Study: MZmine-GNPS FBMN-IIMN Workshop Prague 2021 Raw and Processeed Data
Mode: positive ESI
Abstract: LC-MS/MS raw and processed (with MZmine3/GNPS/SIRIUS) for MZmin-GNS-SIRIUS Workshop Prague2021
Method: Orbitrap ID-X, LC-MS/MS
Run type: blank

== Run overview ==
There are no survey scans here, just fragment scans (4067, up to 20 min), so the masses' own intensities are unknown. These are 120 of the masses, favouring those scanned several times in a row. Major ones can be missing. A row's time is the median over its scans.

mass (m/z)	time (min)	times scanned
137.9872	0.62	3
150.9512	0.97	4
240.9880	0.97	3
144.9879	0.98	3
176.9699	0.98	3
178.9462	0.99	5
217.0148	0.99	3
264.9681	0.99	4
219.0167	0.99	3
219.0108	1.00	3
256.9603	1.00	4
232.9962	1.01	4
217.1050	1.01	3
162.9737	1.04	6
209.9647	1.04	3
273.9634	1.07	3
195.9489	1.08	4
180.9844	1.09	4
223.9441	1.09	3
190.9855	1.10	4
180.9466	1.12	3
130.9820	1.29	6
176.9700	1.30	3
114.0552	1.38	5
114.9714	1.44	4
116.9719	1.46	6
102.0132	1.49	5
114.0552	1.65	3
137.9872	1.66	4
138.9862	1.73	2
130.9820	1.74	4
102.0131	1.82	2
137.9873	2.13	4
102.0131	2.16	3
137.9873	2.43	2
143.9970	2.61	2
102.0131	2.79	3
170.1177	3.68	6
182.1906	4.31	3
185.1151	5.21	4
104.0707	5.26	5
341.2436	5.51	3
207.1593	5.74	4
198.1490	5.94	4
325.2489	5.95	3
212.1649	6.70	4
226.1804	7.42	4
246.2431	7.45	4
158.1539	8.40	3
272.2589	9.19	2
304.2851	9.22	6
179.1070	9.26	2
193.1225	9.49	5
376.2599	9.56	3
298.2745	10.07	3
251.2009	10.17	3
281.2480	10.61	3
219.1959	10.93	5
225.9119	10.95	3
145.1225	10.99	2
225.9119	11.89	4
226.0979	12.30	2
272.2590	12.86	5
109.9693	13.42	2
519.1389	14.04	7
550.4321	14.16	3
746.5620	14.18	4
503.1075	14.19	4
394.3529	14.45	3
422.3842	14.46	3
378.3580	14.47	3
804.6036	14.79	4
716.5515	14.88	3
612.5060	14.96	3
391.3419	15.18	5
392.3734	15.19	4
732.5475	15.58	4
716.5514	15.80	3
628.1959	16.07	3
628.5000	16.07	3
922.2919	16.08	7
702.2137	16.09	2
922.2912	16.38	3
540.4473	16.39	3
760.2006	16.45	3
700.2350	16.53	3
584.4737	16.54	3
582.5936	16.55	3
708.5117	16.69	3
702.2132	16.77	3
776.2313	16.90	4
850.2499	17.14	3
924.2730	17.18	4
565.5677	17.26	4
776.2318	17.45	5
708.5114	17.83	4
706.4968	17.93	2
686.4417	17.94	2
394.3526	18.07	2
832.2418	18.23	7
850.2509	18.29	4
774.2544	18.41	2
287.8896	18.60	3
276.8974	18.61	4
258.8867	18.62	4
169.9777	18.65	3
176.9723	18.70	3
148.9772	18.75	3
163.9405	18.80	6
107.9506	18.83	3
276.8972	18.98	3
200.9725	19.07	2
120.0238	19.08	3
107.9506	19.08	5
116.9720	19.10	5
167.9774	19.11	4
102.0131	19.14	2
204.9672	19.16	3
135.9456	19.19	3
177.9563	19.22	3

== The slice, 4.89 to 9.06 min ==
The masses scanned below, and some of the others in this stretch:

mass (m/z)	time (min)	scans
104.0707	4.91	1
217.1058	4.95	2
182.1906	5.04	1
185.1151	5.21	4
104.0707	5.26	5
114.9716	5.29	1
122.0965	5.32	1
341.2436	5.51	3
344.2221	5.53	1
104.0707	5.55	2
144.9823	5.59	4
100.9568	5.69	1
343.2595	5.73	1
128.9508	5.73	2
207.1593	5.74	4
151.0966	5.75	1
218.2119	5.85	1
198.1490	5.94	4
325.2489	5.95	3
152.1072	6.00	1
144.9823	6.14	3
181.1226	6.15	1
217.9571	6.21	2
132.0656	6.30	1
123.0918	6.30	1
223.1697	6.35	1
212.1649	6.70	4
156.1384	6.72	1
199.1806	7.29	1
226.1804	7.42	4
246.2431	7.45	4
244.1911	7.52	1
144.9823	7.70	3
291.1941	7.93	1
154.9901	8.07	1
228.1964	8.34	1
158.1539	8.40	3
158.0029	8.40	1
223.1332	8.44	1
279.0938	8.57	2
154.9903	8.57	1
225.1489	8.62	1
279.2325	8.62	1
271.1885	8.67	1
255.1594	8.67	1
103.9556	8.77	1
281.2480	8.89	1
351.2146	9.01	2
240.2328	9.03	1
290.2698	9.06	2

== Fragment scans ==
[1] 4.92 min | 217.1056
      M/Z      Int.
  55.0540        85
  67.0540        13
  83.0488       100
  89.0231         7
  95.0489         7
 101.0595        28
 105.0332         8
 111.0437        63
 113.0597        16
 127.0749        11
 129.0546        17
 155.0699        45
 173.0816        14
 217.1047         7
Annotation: No confident match or formula.

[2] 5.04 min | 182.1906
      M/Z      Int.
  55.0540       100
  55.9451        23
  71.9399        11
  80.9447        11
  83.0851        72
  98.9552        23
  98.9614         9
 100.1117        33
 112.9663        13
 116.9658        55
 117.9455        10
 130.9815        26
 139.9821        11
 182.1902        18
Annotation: Ion formula C12H24N+; adduct and structure open. Class: Organonitrogen compounds.
Peaks:
55.0540 = C4H7+ (loss of C8H17N)
83.0851 = C6H11+ (loss of C6H13N)
100.1117 = C6H14N+ (loss of C6H10)
182.1902 = C12H24N+ precursor

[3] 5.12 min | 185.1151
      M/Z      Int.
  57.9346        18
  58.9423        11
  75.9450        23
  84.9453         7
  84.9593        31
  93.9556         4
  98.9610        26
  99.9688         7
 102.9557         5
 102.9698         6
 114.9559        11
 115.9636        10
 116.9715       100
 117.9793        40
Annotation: Reads as inorganic or metal-containing ion.

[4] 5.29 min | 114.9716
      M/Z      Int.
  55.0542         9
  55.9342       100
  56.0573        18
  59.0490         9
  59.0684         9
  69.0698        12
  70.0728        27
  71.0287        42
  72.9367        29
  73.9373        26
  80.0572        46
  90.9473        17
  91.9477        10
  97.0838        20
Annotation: Reads as iron adduct ion (FeC2H5NO+).

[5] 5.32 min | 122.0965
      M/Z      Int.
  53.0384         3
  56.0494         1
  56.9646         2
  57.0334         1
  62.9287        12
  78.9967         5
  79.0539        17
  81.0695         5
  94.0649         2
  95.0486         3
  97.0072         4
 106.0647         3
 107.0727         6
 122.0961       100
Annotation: Ion formula C8H12N+; adduct and structure open. Class: Pyridines and derivatives.
Peaks:
53.0384 = C4H5+ (loss of C4H7N)
56.0494 = C3H6N+ (loss of C5H6)
79.0539 = C6H7+ (loss of C2H5N)
81.0695 = C6H9+ (loss of C2H3N)
94.0649 = C6H8N+ (loss of C2H4)
106.0647 = C7H8N+ (loss of CH4)
107.0727 = C7H9N+•
122.0961 = C8H12N+ precursor

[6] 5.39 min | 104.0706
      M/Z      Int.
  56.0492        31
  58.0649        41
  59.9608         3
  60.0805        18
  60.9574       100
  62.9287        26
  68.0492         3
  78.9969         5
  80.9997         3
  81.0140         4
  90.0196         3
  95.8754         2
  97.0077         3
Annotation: Likely formula C4H9NO2 ([M+H]+, ion C4H10NO2+). Much of the strong signal is not assigned to this ion.

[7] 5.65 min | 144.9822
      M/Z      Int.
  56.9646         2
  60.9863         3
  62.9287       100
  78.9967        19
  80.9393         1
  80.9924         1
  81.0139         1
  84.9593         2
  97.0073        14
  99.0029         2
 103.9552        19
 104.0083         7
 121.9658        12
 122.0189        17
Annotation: Reads as inorganic or metal-containing ion.

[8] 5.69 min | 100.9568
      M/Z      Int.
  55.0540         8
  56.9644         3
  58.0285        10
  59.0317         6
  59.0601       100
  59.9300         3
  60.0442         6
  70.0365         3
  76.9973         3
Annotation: Not annotated.

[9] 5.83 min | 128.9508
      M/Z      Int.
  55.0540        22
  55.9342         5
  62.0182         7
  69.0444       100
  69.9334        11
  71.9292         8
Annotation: No confident match or formula.

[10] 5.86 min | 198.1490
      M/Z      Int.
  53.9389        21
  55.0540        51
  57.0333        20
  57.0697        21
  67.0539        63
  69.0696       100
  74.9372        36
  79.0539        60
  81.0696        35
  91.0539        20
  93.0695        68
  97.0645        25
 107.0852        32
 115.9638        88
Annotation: Ion formula C11H20NO2+; adduct and structure open.
Peaks:
55.0540 = C4H7+ (loss of C7H13NO2)
57.0333 = C3H5O+ (loss of C8H15NO)
57.0697 = C4H9+ (loss of C7H11NO2)
67.0539 = C5H7+ (loss of C6H13NO2)
69.0696 = C5H9+ (loss of C6H11NO2)
79.0539 = C6H7+ (loss of C5H13NO2)
81.0696 = C6H9+ (loss of C5H11NO2)
91.0539 = C7H7+
93.0695 = C7H9+ (loss of C4H11NO2)
97.0645 = C6H9O+ (loss of C5H11NO)
107.0852 = C8H11+ (loss of C3H9NO2)

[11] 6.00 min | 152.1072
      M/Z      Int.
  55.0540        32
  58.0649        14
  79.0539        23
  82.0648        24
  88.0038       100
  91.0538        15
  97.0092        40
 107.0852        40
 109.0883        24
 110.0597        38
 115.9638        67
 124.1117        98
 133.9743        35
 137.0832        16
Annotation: Tentative composition C9H14NO+.
Chance of each structure for C9H13NO [M+H]+:
3,3-dimethyl-5-prop-1-en-2-yl-1H-pyrrol-2-one, C=C(C)C1=CC(C)(C)C(=O)N1, p=4%
5-ethylidene-3,3-dimethyl-4-methylidenepyrrolidin-2-one, C=C1C(=CC)NC(=O)C1(C)C, p=4%
2-Acetyl-3-ethylidene-3,4,5,6-tetrahydropyridine, CC=C1CCCN=C1C(C)=O, p=4%
not listed, p=88%
Peaks:
55.0540 = C4H7+ (loss of C5H7NO)
58.0649 = C3H8N+ (loss of C6H6O)
79.0539 = C6H7+ (loss of C3H7NO)
82.0648 = C5H8N+ (loss of C4H6O)
91.0538 = C7H7+ (loss of C2H7NO)
107.0852 = C8H11+ (loss of CH3NO)
110.0597 = C6H8NO+ (loss of C3H6)
124.1117 = C8H14N+ (loss of CO)
137.0832 = C8H11NO+•

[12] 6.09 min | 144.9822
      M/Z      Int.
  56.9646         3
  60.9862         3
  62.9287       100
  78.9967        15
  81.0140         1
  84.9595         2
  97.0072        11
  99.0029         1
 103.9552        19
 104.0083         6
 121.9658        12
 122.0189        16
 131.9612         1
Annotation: Reads as inorganic or metal-containing ion.

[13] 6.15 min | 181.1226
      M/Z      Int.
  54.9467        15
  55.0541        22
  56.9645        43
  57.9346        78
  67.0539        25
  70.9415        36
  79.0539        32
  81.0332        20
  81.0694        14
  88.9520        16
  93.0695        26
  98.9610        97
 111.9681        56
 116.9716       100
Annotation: Likely formula C11H16O2 ([M+H]+, ion C11H17O2+). Much of the strong signal is not assigned to this ion.

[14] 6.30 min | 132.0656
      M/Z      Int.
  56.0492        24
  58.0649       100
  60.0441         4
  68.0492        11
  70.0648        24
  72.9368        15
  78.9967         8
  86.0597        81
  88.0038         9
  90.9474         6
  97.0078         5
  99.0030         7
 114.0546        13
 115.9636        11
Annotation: Likely formula C5H9NO3 ([M+H]+, ion C5H10NO3+).
Peaks:
56.0492 = C3H6N+ (loss of C2H4O3)
58.0649 = C3H8N+ (loss of C2H2O3)
68.0492 = C4H6N+ (loss of CH2O2 + H2O)
70.0648 = C4H8N+ (loss of CH2O3)
86.0597 = C4H8NO+ (loss of CH2O2)
114.0546 = C5H8NO2+ (loss of H2O)

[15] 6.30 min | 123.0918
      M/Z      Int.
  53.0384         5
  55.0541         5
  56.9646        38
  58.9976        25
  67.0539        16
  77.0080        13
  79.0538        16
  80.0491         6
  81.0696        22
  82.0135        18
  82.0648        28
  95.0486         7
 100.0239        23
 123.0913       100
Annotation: Tentative composition C7H11N2+. This spectrum alone may not be enough to confirm it.

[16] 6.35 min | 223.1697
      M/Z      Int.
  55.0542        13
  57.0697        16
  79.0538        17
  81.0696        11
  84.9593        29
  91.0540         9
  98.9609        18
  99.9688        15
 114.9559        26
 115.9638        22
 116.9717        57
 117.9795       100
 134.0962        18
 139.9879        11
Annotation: Tentative composition C14H23O2+. Much of the strong signal is not assigned to this ion.

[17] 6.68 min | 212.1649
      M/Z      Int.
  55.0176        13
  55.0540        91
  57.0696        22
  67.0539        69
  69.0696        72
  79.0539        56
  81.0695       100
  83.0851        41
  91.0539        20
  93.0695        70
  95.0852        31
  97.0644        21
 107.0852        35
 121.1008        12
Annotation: Ion formula C12H22NO2+; adduct and structure open.
Chance of each structure:
12-amino-12-oxododecanoic acid, NC(=O)CCCCCCCCCCC(=O)O as [M+H-H2O]+ (in silico), p=6%
azacyclotridecane-2,13-dione, O=C1CCCCCCCCCCC(=O)N1 as [M+H]+, p=6%
not listed, p=88%
Peaks:
55.0176 = C3H3O+ (loss of C9H19NO)
55.0540 = C4H7+ (loss of C8H15NO2)
57.0696 = C4H9+ (loss of C8H13NO2)
67.0539 = C5H7+ (loss of C7H15NO2)
69.0696 = C5H9+ (loss of C7H13NO2)
79.0539 = C6H7+ (loss of C6H15NO2)
81.0695 = C6H9+ (loss of C6H13NO2)
83.0851 = C6H11+ (loss of C6H11NO2)
91.0539 = C7H7+
93.0695 = C7H9+ (loss of C5H13NO2)
95.0852 = C7H11+ (loss of C5H11NO2)
97.0644 = C6H9O+ (loss of C6H13NO)
107.0852 = C8H11+ (loss of C4H11NO2)
121.1008 = C9H13+ (loss of C3H9NO2)

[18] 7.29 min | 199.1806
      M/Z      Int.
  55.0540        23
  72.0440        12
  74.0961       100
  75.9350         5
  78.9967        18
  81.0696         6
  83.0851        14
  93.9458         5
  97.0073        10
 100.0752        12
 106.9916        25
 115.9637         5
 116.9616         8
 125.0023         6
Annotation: Likely formula C11H22N2O ([M+H]+, ion C11H23N2O+). Class: Organic carbonic acids and derivatives.
Chance of each structure for C11H22N2O [M+H]+:
3-cyclohexyl-1,1-diethylurea, CCN(CC)C(=O)NC1CCCCC1, p=20%
not listed, p=80%
Peaks:
55.0540 = C4H7+ (loss of C7H16N2O)
72.0440 = C3H6NO+ (loss of C8H17N)
74.0961 = C4H12N+ (loss of C7H11NO)
81.0696 = C6H9+ (loss of C5H14N2O)
83.0851 = C6H11+ (loss of C5H12N2O)
100.0752 = C5H10NO+ (loss of C6H13N)

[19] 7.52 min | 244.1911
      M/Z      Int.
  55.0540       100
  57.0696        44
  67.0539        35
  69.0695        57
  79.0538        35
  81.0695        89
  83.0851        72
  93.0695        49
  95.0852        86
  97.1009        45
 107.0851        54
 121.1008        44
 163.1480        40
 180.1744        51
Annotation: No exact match. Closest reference: Brassylic acid, O=C(O)CCCCCCCCCCCC(=O)O ([M+H]+ 245.1747), shifted by -0.9840 (+HN -O). (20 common, 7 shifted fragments) That gives C13H25NO3 ([M+H]+). Reads as O replaced by NH (such as acid to amide). The link is tentative.
Peaks:
55.0540 = C4H7+ (loss of C9H19NO3)
57.0696 = C4H9+ (loss of C9H17NO3)
67.0539 = C5H7+ (loss of C8H19NO3)
69.0695 = C5H9+ (loss of C8H17NO3)
79.0538 = C6H7+
81.0695 = C6H9+ (loss of C7H17NO3)
83.0851 = C6H11+ (loss of C7H15NO3)
93.0695 = C7H9+
95.0852 = C7H11+ (loss of C6H15NO3)
97.1009 = C7H13+ (loss of C6H13NO3)
107.0851 = C8H11+
121.1008 = C9H13+
163.1480 = C12H19+
180.1744 = C12H22N+ (loss of CH2O2 + H2O)

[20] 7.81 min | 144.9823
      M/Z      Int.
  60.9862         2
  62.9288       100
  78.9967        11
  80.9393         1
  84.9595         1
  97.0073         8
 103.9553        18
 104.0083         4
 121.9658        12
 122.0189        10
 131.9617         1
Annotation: Reads as inorganic or metal-containing ion.

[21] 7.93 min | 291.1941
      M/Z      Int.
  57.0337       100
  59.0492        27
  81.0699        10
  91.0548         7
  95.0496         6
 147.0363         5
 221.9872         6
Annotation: No annotation.

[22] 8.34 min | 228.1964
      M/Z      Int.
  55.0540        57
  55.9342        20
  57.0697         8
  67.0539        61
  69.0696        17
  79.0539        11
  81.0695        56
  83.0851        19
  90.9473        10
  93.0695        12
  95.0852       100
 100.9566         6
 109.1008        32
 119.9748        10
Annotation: Ion formula C13H26NO2+; adduct and structure open.
Peaks:
55.0540 = C4H7+ (loss of C9H19NO2)
57.0697 = C4H9+ (loss of C9H17NO2)
67.0539 = C5H7+ (loss of C8H19NO2)
69.0696 = C5H9+ (loss of C8H17NO2)
79.0539 = C6H7+
81.0695 = C6H9+ (loss of C7H17NO2)
83.0851 = C6H11+ (loss of C7H15NO2)
93.0695 = C7H9+
95.0852 = C7H11+ (loss of C6H15NO2)
109.1008 = C8H13+ (loss of C5H13NO2)

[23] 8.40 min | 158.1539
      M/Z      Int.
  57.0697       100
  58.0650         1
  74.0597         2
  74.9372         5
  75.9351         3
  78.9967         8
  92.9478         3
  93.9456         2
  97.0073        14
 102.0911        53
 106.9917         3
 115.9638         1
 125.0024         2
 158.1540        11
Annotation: Likely formula C9H19NO ([M+H]+, ion C9H20NO+).
Peaks:
57.0697 = C4H9+ (loss of C5H11NO)
102.0911 = C5H12NO+ (loss of C4H8)
158.1540 = C9H20NO+ precursor

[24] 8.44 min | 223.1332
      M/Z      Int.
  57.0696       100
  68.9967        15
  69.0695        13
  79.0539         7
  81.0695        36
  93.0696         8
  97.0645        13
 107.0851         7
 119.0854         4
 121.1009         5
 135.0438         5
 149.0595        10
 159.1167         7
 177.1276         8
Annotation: Ion formula C13H19O3+; adduct and structure open.
Peaks:
57.0696 = C4H9+ (loss of C9H10O3)
68.9967 = C3HO2+ (loss of C10H18O)
69.0695 = C5H9+ (loss of C8H10O3)
79.0539 = C6H7+ (loss of C7H12O3)
81.0695 = C6H9+ (loss of C7H10O3)
93.0696 = C7H9+ (loss of C6H10O3)
97.0645 = C6H9O+ (loss of C7H10O2)
107.0851 = C8H11+ (loss of C5H8O3)
119.0854 = C9H11+ (loss of C4H8O3)
121.1009 = C9H13+ (loss of C4H6O3)
135.0438 = C8H7O2+ (loss of C5H12O)
149.0595 = C9H9O2+ (loss of C4H10O)
159.1167 = C12H15+ (loss of CH2O2 + H2O)
177.1276 = C12H17O+ (loss of CH2O2)

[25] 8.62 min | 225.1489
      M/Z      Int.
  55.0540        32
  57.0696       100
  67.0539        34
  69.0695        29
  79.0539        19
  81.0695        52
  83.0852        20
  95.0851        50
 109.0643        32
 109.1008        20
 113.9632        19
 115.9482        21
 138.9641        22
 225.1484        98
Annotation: Likely formula C13H20O3 ([M+H]+, ion C13H21O3+).
Chance of each structure for C13H20O3 [M+H]+:
6-butan-2-yl-4-hydroxy-3-(2-methylpropyl)pyran-2-one, CCC(C)c1cc(O)c(CC(C)C)c(=O)o1, p=12%
not listed, p=88%
Peaks:
55.0540 = C4H7+ (loss of C9H14O3)
57.0696 = C4H9+ (loss of C9H12O3)
67.0539 = C5H7+ (loss of C8H14O3)
69.0695 = C5H9+ (loss of C8H12O3)
79.0539 = C6H7+ (loss of C7H14O3)
81.0695 = C6H9+ (loss of C7H12O3)
83.0852 = C6H11+ (loss of C7H10O3)
95.0851 = C7H11+ (loss of C6H10O3)
109.0643 = C7H9O+ (loss of C6H12O2)
109.1008 = C8H13+ (loss of C5H8O3)
225.1484 = C13H21O3+ precursor

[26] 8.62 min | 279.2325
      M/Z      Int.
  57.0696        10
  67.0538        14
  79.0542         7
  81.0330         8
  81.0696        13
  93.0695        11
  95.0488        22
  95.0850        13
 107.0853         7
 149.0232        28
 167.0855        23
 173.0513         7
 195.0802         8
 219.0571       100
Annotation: Ion formula C18H31O2+; adduct and structure open. Much of the strong signal is not assigned to this ion.

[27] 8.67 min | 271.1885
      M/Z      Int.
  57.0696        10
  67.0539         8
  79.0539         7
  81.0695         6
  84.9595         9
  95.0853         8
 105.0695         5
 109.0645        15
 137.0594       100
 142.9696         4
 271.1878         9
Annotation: Candidate ion formulas, none certain: C13H28NaO4+, score 0.24.

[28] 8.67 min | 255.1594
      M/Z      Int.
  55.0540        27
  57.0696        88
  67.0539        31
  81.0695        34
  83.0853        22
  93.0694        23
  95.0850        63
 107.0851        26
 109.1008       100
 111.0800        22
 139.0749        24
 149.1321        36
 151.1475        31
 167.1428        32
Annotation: Likely formula C14H22O4 ([M+H]+, ion C14H23O4+).
Peaks:
55.0540 = C4H7+
57.0696 = C4H9+ (loss of C10H14O4)
67.0539 = C5H7+ (loss of C9H16O4)
81.0695 = C6H9+ (loss of C8H14O4)
83.0853 = C6H11+ (loss of C8H12O4)
93.0694 = C7H9+ (loss of C7H14O4)
95.0850 = C7H11+ (loss of C7H12O4)
107.0851 = C8H11+ (loss of C6H12O4)
109.1008 = C8H13+ (loss of C6H10O4)
111.0800 = C7H11O+ (loss of C7H12O3)
139.0749 = C8H11O2+ (loss of C6H12O2)
149.1321 = C11H17+ (loss of C3H6O4)
151.1475 = C11H19+ (loss of C3H4O4)
167.1428 = C11H19O+ (loss of C3H4O3)

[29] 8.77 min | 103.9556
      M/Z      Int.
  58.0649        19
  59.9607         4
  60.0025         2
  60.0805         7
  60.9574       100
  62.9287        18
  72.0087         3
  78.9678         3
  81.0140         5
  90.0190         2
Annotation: Reads as inorganic or metal-containing ion.

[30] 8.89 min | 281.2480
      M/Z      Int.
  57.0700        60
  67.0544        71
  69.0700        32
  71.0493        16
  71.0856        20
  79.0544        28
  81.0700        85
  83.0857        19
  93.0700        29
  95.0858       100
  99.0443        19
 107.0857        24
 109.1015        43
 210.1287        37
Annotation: Ion formula C18H33O2+; adduct and structure open. Class: Fatty Acyls.
Peaks:
57.0700 = C4H9+
67.0544 = C5H7+
69.0700 = C5H9+
71.0493 = C4H7O+
71.0856 = C5H11+
79.0544 = C6H7+
81.0700 = C6H9+
83.0857 = C6H11+ (loss of C12H22O2)
93.0700 = C7H9+ (loss of C11H24O2)
95.0858 = C7H11+ (loss of C11H22O2)
99.0443 = C5H7O2+ (loss of C13H26)
107.0857 = C8H11+ (loss of C10H22O2)
109.1015 = C8H13+ (loss of C10H20O2)

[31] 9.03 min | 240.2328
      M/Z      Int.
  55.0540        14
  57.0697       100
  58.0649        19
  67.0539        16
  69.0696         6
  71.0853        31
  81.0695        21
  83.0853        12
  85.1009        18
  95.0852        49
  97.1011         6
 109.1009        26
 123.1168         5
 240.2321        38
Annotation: Ion formula C15H30NO+; adduct and structure open.
Peaks:
55.0540 = C4H7+ (loss of C11H23NO)
57.0697 = C4H9+ (loss of C11H21NO)
58.0649 = C3H8N+ (loss of C12H22O)
67.0539 = C5H7+ (loss of C10H23NO)
69.0696 = C5H9+ (loss of C10H21NO)
71.0853 = C5H11+ (loss of C10H19NO)
81.0695 = C6H9+ (loss of C9H21NO)
83.0853 = C6H11+ (loss of C9H19NO)
85.1009 = C6H13+ (loss of C9H17NO)
95.0852 = C7H11+ (loss of C8H19NO)
97.1011 = C7H13+ (loss of C8H17NO)
109.1009 = C8H13+ (loss of C7H17NO)
123.1168 = C9H15+ (loss of C6H15NO)
240.2321 = C15H30NO+ precursor

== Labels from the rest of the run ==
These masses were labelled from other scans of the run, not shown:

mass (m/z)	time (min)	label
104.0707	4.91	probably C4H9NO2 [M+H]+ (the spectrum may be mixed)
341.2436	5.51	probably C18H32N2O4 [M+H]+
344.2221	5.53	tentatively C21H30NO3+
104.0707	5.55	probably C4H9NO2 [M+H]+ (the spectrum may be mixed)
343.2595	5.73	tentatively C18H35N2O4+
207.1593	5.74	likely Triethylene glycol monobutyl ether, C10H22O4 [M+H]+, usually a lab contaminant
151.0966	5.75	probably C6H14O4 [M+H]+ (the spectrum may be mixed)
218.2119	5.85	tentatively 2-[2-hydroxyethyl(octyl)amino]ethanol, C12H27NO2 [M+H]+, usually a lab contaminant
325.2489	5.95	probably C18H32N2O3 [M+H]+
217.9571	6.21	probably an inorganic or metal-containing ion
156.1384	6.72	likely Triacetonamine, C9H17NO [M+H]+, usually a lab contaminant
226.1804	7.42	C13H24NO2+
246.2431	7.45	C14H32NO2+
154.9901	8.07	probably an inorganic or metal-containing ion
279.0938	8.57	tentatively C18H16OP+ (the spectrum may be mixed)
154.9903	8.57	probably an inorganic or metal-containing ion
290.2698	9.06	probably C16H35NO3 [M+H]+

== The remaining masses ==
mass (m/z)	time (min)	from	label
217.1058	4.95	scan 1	not assigned
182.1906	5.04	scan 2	C12H24N+
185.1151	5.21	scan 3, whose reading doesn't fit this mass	not assigned
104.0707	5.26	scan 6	probably C4H9NO2 [M+H]+ (the spectrum may be mixed)
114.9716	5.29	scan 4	probably an iron adduct ion
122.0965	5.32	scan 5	C8H12N+
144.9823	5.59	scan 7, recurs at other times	probably an inorganic or metal-containing ion (perhaps background, or a peak's tail)
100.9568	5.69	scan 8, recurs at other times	not assigned (perhaps background, or a peak's tail)
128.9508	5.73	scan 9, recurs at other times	not assigned (perhaps background, or a peak's tail)
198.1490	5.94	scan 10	C11H20NO2+
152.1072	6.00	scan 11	tentatively C9H14NO+
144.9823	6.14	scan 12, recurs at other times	probably an inorganic or metal-containing ion (perhaps background, or a peak's tail)
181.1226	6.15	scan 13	probably C11H16O2 [M+H]+ (the spectrum may be mixed)
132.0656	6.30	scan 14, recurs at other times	probably C5H9NO3 [M+H]+ (perhaps background, or a peak's tail)
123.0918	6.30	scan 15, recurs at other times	tentatively C7H11N2+ (perhaps background, or a peak's tail)
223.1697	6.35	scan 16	tentatively C14H23O2+ (the spectrum may be mixed)
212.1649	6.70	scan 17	C12H22NO2+
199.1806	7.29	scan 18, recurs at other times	probably C11H22N2O [M+H]+ (perhaps background, or a peak's tail)
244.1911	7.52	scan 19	probably C13H25NO3 [M+H]+
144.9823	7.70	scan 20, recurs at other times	probably an inorganic or metal-containing ion (perhaps background, or a peak's tail)
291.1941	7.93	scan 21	not assigned
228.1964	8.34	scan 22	C13H26NO2+
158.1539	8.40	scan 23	probably C9H19NO [M+H]+
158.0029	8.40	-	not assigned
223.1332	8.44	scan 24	C13H19O3+
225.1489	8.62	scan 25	probably C13H20O3 [M+H]+
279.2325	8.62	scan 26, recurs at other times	probably C18H31O2+ (the spectrum may be mixed) (perhaps background, or a peak's tail)
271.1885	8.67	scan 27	not assigned
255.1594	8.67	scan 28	probably C14H22O4 [M+H]+
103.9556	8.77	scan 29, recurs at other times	probably an inorganic or metal-containing ion (perhaps background, or a peak's tail)
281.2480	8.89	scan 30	C18H33O2+
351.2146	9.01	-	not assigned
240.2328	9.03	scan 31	C15H30NO+